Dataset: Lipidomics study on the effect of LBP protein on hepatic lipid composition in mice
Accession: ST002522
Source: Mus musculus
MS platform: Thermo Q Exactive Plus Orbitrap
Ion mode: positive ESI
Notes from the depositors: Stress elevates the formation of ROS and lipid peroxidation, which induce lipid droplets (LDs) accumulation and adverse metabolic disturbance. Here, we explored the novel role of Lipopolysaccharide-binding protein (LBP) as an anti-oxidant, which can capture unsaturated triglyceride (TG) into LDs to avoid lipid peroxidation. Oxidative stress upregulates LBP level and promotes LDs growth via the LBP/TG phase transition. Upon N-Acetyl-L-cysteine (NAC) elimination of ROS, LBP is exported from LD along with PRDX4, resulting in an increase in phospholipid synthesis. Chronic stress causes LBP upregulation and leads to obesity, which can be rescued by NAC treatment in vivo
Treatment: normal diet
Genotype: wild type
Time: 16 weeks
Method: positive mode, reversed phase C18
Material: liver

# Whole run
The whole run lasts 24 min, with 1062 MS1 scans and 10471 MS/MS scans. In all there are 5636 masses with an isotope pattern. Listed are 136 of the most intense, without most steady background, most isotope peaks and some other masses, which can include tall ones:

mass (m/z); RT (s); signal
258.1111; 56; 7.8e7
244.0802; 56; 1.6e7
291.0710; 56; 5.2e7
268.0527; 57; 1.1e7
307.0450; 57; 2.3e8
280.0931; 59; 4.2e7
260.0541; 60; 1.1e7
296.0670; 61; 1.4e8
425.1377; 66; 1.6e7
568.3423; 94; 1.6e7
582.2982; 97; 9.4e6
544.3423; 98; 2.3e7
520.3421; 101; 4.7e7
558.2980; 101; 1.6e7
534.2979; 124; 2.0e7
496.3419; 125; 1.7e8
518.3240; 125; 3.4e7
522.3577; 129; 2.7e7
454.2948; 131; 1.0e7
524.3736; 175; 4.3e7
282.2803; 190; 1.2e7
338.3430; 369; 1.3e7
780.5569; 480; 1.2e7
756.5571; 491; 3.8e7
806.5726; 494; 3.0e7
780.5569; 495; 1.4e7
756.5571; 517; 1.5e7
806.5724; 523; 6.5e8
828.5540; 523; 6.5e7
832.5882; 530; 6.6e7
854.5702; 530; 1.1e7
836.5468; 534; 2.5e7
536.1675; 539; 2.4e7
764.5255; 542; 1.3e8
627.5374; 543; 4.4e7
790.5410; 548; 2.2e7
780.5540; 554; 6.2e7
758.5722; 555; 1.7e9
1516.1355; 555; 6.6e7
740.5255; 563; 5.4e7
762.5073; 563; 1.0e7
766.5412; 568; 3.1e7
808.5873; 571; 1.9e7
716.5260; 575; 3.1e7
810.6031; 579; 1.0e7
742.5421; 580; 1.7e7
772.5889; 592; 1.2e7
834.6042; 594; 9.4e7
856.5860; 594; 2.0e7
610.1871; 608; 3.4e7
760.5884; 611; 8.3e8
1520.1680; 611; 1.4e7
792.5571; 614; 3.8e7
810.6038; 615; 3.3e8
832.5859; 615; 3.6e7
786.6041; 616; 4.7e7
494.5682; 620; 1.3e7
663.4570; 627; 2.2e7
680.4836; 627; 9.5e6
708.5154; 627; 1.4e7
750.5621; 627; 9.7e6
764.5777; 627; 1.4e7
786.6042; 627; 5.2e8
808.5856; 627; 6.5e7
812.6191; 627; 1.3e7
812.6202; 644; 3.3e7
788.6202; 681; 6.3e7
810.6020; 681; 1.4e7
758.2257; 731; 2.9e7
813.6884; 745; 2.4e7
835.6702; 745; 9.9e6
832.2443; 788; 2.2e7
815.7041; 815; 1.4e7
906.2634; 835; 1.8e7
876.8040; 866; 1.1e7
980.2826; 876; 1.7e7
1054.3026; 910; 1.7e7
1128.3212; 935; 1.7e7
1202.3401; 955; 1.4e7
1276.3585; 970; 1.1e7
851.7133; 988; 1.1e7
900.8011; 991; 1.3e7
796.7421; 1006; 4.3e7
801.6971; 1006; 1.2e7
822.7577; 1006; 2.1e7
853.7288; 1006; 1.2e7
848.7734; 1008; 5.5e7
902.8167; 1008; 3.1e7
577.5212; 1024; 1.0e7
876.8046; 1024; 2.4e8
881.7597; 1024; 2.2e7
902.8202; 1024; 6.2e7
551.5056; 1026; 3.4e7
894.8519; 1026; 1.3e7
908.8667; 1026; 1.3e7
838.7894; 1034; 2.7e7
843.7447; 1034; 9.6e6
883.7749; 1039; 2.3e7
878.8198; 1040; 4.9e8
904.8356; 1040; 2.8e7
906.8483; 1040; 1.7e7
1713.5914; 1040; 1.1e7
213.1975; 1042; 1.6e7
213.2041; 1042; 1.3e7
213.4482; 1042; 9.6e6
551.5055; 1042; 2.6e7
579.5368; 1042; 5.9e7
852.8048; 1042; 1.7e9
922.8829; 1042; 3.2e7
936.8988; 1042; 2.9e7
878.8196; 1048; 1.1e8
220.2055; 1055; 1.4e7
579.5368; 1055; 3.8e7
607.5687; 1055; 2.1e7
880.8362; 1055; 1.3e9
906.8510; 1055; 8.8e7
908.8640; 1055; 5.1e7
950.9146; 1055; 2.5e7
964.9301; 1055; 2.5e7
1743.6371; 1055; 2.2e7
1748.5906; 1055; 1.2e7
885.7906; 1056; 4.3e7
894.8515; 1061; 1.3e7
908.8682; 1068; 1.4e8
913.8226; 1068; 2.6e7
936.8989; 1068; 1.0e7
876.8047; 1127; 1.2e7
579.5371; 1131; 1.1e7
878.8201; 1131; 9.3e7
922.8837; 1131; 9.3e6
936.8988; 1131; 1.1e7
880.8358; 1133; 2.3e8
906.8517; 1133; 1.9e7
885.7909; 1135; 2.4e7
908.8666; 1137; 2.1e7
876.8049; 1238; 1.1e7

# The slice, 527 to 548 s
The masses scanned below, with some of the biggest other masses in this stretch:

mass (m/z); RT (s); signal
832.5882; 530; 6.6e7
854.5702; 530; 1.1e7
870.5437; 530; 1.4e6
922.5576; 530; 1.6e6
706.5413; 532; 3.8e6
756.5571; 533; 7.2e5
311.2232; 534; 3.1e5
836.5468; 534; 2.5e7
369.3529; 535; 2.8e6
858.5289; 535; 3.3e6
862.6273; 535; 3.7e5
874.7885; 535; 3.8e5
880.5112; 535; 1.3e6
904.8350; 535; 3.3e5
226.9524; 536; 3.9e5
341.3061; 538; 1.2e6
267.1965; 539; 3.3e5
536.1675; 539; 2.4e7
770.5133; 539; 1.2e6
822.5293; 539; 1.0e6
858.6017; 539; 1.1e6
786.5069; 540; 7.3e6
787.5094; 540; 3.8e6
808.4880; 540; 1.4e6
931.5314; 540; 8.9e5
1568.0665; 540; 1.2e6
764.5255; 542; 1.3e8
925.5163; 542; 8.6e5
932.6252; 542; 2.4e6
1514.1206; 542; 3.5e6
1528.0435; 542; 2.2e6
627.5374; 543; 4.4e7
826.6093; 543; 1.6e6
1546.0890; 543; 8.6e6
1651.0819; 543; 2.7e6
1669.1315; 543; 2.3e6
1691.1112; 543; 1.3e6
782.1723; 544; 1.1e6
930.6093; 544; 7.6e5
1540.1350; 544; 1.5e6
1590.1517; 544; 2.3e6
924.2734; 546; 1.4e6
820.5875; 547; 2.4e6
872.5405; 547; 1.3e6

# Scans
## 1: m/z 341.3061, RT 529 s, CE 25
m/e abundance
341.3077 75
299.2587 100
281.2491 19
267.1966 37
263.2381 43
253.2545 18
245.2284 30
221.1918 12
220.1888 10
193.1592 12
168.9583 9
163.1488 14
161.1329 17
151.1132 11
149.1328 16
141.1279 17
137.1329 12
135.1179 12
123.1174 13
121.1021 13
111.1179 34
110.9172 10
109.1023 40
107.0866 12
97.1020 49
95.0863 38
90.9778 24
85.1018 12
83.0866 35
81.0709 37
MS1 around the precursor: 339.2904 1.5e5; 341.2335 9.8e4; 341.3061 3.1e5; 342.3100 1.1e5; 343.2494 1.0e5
C21H41O3+; most likely C21H40O3 as [M+H]+. No structure assigned. (p = 0.82).
Peak assignments: m/z 341.3077 C21H41O3+ precursor | m/z 281.2491 C18H33O2+ | m/z 253.2545 C17H33O+ | m/z 245.2284 C18H29+ | m/z 163.1488 C12H19+ | m/z 161.1329 C12H17+ | m/z 151.1132 C10H15O+ | m/z 149.1328 C11H17+ | m/z 141.1279 C9H17O+ | m/z 137.1329 C10H17+ | m/z 135.1179 C10H15+ | m/z 123.1174 C9H15+ | m/z 121.1021 C9H13+ | m/z 111.1179 C8H15+ | m/z 109.1023 C8H13+ | m/z 107.0866 C8H11+ | m/z 97.1020 C7H13+ | m/z 95.0863 C7H11+ | m/z 85.1018 C6H13+ | m/z 83.0866 C6H11+ | m/z 81.0709 C6H9+

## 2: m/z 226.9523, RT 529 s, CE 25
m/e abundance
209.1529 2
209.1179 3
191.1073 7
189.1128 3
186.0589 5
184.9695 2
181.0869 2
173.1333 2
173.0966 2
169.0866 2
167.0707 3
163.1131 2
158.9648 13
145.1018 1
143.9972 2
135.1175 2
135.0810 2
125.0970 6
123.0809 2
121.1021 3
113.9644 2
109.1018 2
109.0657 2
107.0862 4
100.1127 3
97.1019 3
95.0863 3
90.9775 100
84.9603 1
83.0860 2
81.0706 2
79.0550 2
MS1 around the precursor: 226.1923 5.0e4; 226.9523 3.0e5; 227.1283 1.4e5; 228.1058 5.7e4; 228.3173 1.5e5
Reads as salt cluster ion. (p = 0.97)

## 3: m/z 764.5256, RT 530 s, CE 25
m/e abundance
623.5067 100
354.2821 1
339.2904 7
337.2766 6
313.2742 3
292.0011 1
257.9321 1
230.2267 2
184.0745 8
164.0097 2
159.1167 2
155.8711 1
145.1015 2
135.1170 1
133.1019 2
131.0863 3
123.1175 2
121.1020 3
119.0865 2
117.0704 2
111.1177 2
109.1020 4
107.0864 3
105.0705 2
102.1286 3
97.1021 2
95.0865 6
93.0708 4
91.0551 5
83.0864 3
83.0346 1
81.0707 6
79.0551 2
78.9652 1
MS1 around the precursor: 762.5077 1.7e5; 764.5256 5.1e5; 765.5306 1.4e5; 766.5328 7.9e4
Composition C43H75NO8P+; not identified further.

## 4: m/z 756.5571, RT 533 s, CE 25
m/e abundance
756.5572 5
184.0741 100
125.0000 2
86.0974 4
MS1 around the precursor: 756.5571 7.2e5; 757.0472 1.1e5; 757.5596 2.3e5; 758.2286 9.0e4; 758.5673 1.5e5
C42H79NO8P+; most likely C42H78NO8P as [M+H]+. No structure assigned. (p = 0.93). Class: Glycerophospholipids.
Peak assignments: m/z 756.5572 C42H79NO8P+ precursor | m/z 184.0741 C5H15NO4P+

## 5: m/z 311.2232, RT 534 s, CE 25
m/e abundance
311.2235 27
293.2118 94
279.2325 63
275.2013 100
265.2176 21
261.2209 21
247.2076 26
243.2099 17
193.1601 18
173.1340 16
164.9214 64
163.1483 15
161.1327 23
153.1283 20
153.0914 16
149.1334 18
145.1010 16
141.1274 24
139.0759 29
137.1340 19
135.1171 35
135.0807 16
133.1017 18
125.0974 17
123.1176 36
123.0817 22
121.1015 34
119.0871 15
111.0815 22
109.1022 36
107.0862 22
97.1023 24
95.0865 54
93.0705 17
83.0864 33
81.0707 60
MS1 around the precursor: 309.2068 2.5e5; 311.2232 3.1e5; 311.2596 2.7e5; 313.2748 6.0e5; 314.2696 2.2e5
Composition C18H31O4+; not identified further. (p = 0.98).
Peak assignments: m/z 311.2235 C18H31O4+ precursor | m/z 265.2176 C17H29O2+ | m/z 247.2076 C17H27O+ | m/z 193.1601 C13H21O+ | m/z 153.1283 C10H17O+ | m/z 153.0914 C9H13O2+ | m/z 149.1334 C11H17+ | m/z 139.0759 C8H11O2+ | m/z 137.1340 C10H17+ | m/z 135.1171 C10H15+ | m/z 135.0807 C9H11O+ | m/z 133.1017 C10H13+ | m/z 125.0974 C8H13O+ | m/z 123.1176 C9H15+ | m/z 123.0817 C8H11O+ | m/z 121.1015 C9H13+ | m/z 119.0871 C9H11+ | m/z 111.0815 C7H11O+ | m/z 109.1022 C8H13+ | m/z 107.0862 C8H11+ | m/z 97.1023 C7H13+ | m/z 95.0865 C7H11+ | m/z 93.0705 C7H9+ | m/z 83.0864 C6H11+ | m/z 81.0707 C6H9+

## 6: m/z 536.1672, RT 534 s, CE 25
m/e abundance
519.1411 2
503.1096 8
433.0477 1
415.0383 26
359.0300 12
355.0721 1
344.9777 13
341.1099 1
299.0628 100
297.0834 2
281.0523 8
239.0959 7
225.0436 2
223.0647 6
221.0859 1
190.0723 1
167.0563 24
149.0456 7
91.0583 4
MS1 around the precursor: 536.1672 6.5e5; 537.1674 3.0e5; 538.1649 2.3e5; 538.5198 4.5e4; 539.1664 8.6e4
Reads as siloxane background ion. (p = 0.95)

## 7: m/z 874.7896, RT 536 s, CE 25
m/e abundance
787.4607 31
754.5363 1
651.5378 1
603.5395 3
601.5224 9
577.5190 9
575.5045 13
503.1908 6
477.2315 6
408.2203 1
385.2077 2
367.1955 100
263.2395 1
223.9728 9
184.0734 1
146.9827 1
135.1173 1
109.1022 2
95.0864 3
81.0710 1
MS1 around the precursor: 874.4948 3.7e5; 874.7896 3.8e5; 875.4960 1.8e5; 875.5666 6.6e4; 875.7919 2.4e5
Composition C55H104NO6+; not identified further.

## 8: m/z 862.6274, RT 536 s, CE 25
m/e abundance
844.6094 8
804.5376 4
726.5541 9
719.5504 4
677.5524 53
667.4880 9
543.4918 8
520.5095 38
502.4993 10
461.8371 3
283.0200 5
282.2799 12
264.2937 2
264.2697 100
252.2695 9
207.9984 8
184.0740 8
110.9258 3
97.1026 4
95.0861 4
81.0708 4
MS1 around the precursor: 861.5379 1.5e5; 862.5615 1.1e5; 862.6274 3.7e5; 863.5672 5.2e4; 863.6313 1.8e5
Composition C46H88NO13+; not identified further.

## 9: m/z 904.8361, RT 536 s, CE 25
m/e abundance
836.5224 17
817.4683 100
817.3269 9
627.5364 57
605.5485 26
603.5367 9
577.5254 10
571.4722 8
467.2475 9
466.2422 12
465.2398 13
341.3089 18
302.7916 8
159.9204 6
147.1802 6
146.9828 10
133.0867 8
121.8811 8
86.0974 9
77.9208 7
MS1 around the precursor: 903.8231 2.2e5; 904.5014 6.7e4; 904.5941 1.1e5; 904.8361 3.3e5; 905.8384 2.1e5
Tentative composition C57H110NO6+.

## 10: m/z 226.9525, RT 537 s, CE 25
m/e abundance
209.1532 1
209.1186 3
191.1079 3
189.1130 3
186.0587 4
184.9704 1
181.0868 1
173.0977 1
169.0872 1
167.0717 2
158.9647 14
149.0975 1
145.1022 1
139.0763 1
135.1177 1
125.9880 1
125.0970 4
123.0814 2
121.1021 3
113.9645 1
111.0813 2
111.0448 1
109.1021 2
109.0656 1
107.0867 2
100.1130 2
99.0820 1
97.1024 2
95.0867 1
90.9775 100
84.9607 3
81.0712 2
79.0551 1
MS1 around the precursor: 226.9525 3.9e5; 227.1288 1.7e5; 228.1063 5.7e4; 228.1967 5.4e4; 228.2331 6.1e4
Reads as salt cluster ion. (p = 0.97)

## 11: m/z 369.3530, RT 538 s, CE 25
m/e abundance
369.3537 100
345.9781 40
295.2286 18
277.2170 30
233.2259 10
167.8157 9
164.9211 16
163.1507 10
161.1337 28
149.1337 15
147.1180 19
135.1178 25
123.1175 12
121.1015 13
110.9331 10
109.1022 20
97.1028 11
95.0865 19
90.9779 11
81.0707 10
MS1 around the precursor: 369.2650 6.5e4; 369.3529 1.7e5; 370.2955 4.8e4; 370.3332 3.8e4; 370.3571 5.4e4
Tentative composition C27H45+. (p = 0.76).
Peak assignments: m/z 369.3537 C27H45+ precursor | m/z 161.1337 C12H17+ | m/z 149.1337 C11H17+ | m/z 147.1180 C11H15+ | m/z 135.1178 C10H15+ | m/z 123.1175 C9H15+ | m/z 121.1015 C9H13+ | m/z 109.1022 C8H13+ | m/z 97.1028 C7H13+ | m/z 95.0865 C7H11+ | m/z 81.0707 C6H9+

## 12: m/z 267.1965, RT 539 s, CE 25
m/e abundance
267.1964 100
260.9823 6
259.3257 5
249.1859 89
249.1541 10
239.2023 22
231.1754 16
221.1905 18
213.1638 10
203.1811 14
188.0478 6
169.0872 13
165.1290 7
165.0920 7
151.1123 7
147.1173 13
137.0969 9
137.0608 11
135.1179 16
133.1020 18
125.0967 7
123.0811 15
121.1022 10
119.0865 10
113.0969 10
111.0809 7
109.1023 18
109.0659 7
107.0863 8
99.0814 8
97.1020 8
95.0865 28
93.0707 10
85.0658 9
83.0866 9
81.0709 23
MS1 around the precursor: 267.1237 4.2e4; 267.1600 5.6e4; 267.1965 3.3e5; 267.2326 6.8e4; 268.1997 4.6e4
Composition C16H27O3+; not identified further. (p = 1.00).
Peak assignments: m/z 267.1964 C16H27O3+ precursor | m/z 239.2023 C15H27O2+ | m/z 231.1754 C16H23O+ | m/z 203.1811 C15H23+ | m/z 169.0872 C9H13O3+ | m/z 165.1290 C11H17O+ | m/z 165.0920 C10H13O2+ | m/z 151.1123 C10H15O+ | m/z 147.1173 C11H15+ | m/z 137.0969 C9H13O+ | m/z 137.0608 C8H9O2+ | m/z 135.1179 C10H15+ | m/z 133.1020 C10H13+ | m/z 125.0967 C8H13O+ | m/z 123.0811 C8H11O+ | m/z 121.1022 C9H13+ | m/z 119.0865 C9H11+ | m/z 113.0969 C7H13O+ | m/z 111.0809 C7H11O+ | m/z 109.1023 C8H13+ | m/z 109.0659 C7H9O+ | m/z 107.0863 C8H11+ | m/z 99.0814 C6H11O+ | m/z 97.1020 C7H13+ | m/z 95.0865 C7H11+ | m/z 93.0707 C7H9+ | m/z 85.0658 C5H9O+ | m/z 83.0866 C6H11+ | m/z 81.0709 C6H9+

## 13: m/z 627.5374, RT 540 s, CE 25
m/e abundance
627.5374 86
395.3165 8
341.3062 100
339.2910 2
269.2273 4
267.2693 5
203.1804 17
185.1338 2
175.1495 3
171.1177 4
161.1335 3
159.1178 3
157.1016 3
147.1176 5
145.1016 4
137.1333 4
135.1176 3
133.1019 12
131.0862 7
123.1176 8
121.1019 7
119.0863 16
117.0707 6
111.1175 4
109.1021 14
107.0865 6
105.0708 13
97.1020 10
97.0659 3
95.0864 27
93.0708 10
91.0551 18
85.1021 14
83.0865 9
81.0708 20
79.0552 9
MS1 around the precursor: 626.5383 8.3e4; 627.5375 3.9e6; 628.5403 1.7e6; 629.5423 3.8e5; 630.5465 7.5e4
Composition C41H71O4+; not identified further. (p = 0.96). Class: Glycerolipids.
Peak assignments: m/z 627.5374 C41H71O4+ precursor | m/z 203.1804 C15H23+ | m/z 171.1177 C13H15+ | m/z 147.1176 C11H15+ | m/z 145.1016 C11H13+ | m/z 133.1019 C10H13+ | m/z 131.0862 C10H11+ | m/z 123.1176 C9H15+ | m/z 121.1019 C9H13+ | m/z 119.0863 C9H11+ | m/z 117.0707 C9H9+ | m/z 111.1175 C8H15+ | m/z 109.1021 C8H13+ | m/z 107.0865 C8H11+ | m/z 105.0708 C8H9+ | m/z 97.1020 C7H13+ | m/z 95.0864 C7H11+ | m/z 93.0708 C7H9+ | m/z 91.0551 C7H7+ | m/z 85.1021 C6H13+ | m/z 83.0865 C6H11+ | m/z 81.0708 C6H9+ | m/z 79.0552 C6H7+

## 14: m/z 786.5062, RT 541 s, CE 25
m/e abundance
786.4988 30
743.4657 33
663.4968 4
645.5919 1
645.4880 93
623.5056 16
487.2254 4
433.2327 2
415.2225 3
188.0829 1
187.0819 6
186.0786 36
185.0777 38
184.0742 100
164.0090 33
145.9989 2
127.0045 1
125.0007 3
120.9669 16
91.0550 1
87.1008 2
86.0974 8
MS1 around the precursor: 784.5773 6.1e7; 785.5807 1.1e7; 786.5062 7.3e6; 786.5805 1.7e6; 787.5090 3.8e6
Appears at about the same time as scan 3, and together they fit one molecule, C43H74NO8P, as [M+H]+ there and [M+Na]+ here. So this ion is probably C43H74NNaO8P+.
Peak assignments: m/z 186.0786 C8H12NO4+ | m/z 164.0090 C2H8NNaO4P+ | m/z 86.0974 C5H12N+

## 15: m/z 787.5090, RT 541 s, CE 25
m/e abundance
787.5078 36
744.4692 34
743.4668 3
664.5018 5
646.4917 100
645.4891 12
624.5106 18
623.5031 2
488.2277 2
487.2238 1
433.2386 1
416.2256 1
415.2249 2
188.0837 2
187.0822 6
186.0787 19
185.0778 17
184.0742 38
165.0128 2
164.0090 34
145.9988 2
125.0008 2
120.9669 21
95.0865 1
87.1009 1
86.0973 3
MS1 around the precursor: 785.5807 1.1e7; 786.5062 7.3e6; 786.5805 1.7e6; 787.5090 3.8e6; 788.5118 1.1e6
Tentative composition C43H74NNaO8P+. What was isolated is the M+1 isotope of that ion. (p = 0.76)

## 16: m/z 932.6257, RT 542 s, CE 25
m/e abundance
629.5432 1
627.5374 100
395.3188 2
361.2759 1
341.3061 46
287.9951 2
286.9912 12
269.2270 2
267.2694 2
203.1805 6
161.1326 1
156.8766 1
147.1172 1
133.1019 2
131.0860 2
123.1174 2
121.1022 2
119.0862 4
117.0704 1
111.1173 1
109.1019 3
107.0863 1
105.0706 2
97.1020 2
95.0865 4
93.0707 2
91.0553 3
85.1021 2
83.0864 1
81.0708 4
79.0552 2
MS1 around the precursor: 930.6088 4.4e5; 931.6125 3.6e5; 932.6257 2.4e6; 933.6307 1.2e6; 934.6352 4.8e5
Tentative composition C49H91NO13P+. The call may need more than this one scan.

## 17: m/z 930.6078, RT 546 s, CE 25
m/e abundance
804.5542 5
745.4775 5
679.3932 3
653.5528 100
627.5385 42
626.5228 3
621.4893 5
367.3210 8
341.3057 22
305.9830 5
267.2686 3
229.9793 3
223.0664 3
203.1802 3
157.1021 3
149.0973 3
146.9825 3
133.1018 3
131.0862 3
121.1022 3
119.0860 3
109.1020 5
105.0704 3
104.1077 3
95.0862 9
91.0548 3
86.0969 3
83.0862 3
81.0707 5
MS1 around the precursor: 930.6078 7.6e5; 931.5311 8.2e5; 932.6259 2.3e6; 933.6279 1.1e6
C49H89NO13P+; most likely C49H85O13P as [M+NH4]+. No structure assigned. (p = 0.80).
Peak assignments: m/z 653.5528 C36H78O7P+ | m/z 627.5385 C41H71O4+ | m/z 621.4893 C34H70O7P+ | m/z 109.1020 C8H13+ | m/z 95.0862 C7H11+ | m/z 81.0707 C6H9+

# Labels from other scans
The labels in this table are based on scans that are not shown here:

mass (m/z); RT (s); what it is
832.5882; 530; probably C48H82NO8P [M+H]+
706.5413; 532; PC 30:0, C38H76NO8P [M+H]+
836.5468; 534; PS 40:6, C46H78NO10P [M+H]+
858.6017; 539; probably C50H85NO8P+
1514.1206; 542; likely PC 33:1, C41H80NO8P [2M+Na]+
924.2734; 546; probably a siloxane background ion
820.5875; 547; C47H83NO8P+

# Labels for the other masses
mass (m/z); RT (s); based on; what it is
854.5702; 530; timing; probably [M+Na]+ of the molecule that gives 832.5882 (C48H82NO8P)
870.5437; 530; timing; probably [M+K]+ of the molecule that gives 832.5882 (C48H82NO8P)
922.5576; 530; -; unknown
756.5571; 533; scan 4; probably C42H78NO8P [M+H]+
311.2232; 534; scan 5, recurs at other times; C18H31O4+ (perhaps background, or a peak's tail)
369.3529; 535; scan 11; tentatively C27H45+
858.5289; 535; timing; probably [M+Na]+ of the molecule that gives 836.5468 (PS 40:6)
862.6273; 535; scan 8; probably C46H88NO13+
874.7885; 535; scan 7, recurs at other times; probably C55H104NO6+ (perhaps background, or a peak's tail)
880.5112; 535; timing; probably [M+2Na-H]+ of the molecule that gives 836.5468 (PS 40:6)
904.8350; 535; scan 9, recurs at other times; tentatively C57H110NO6+ (perhaps background, or a peak's tail)
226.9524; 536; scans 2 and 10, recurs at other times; probably a salt cluster ion (perhaps background, or a peak's tail)
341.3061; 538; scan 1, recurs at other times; probably C21H40O3 [M+H]+ (perhaps background, or a peak's tail)
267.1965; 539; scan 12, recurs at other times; C16H27O3+ (perhaps background, or a peak's tail)
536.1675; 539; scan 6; probably a siloxane background ion
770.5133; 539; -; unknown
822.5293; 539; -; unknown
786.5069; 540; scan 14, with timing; probably [M+Na]+ of the molecule that gives 764.5255 (C43H74NO8P)
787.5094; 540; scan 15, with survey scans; probably an isotope peak of 786.5069
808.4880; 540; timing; probably [M+2Na-H]+ of the molecule that gives 764.5255 (C43H74NO8P)
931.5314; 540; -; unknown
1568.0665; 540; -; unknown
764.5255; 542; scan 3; probably C43H75NO8P+, which with 786.5069, 808.4880 and 1528.0435 fits [M+H]+ of C43H74NO8P
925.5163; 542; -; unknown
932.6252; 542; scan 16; tentatively C49H91NO13P+
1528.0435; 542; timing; probably [2M+H]+ of the molecule that gives 764.5255 (C43H74NO8P)
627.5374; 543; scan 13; C41H71O4+
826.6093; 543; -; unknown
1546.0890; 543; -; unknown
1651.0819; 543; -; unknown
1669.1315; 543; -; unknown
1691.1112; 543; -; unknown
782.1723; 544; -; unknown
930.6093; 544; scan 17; probably C49H85O13P [M+NH4]+
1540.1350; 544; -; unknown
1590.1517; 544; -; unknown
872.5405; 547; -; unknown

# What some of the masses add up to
- At 530 s, 3 masses probably come from one molecule, C48H82NO8P: 832.5882 [M+H]+, 854.5702 [M+Na]+ and 870.5437 [M+K]+.
- At 534 s, 3 masses probably come from one molecule, PS 40:6 (C46H78NO10P): 836.5468 [M+H]+, 858.5289 [M+Na]+ and 880.5112 [M+2Na-H]+.
- At 542 s, 4 masses probably come from one molecule, C43H74NO8P: 764.5255 [M+H]+, 786.5069 [M+Na]+, 808.4880 [M+2Na-H]+ and 1528.0435 [2M+H]+.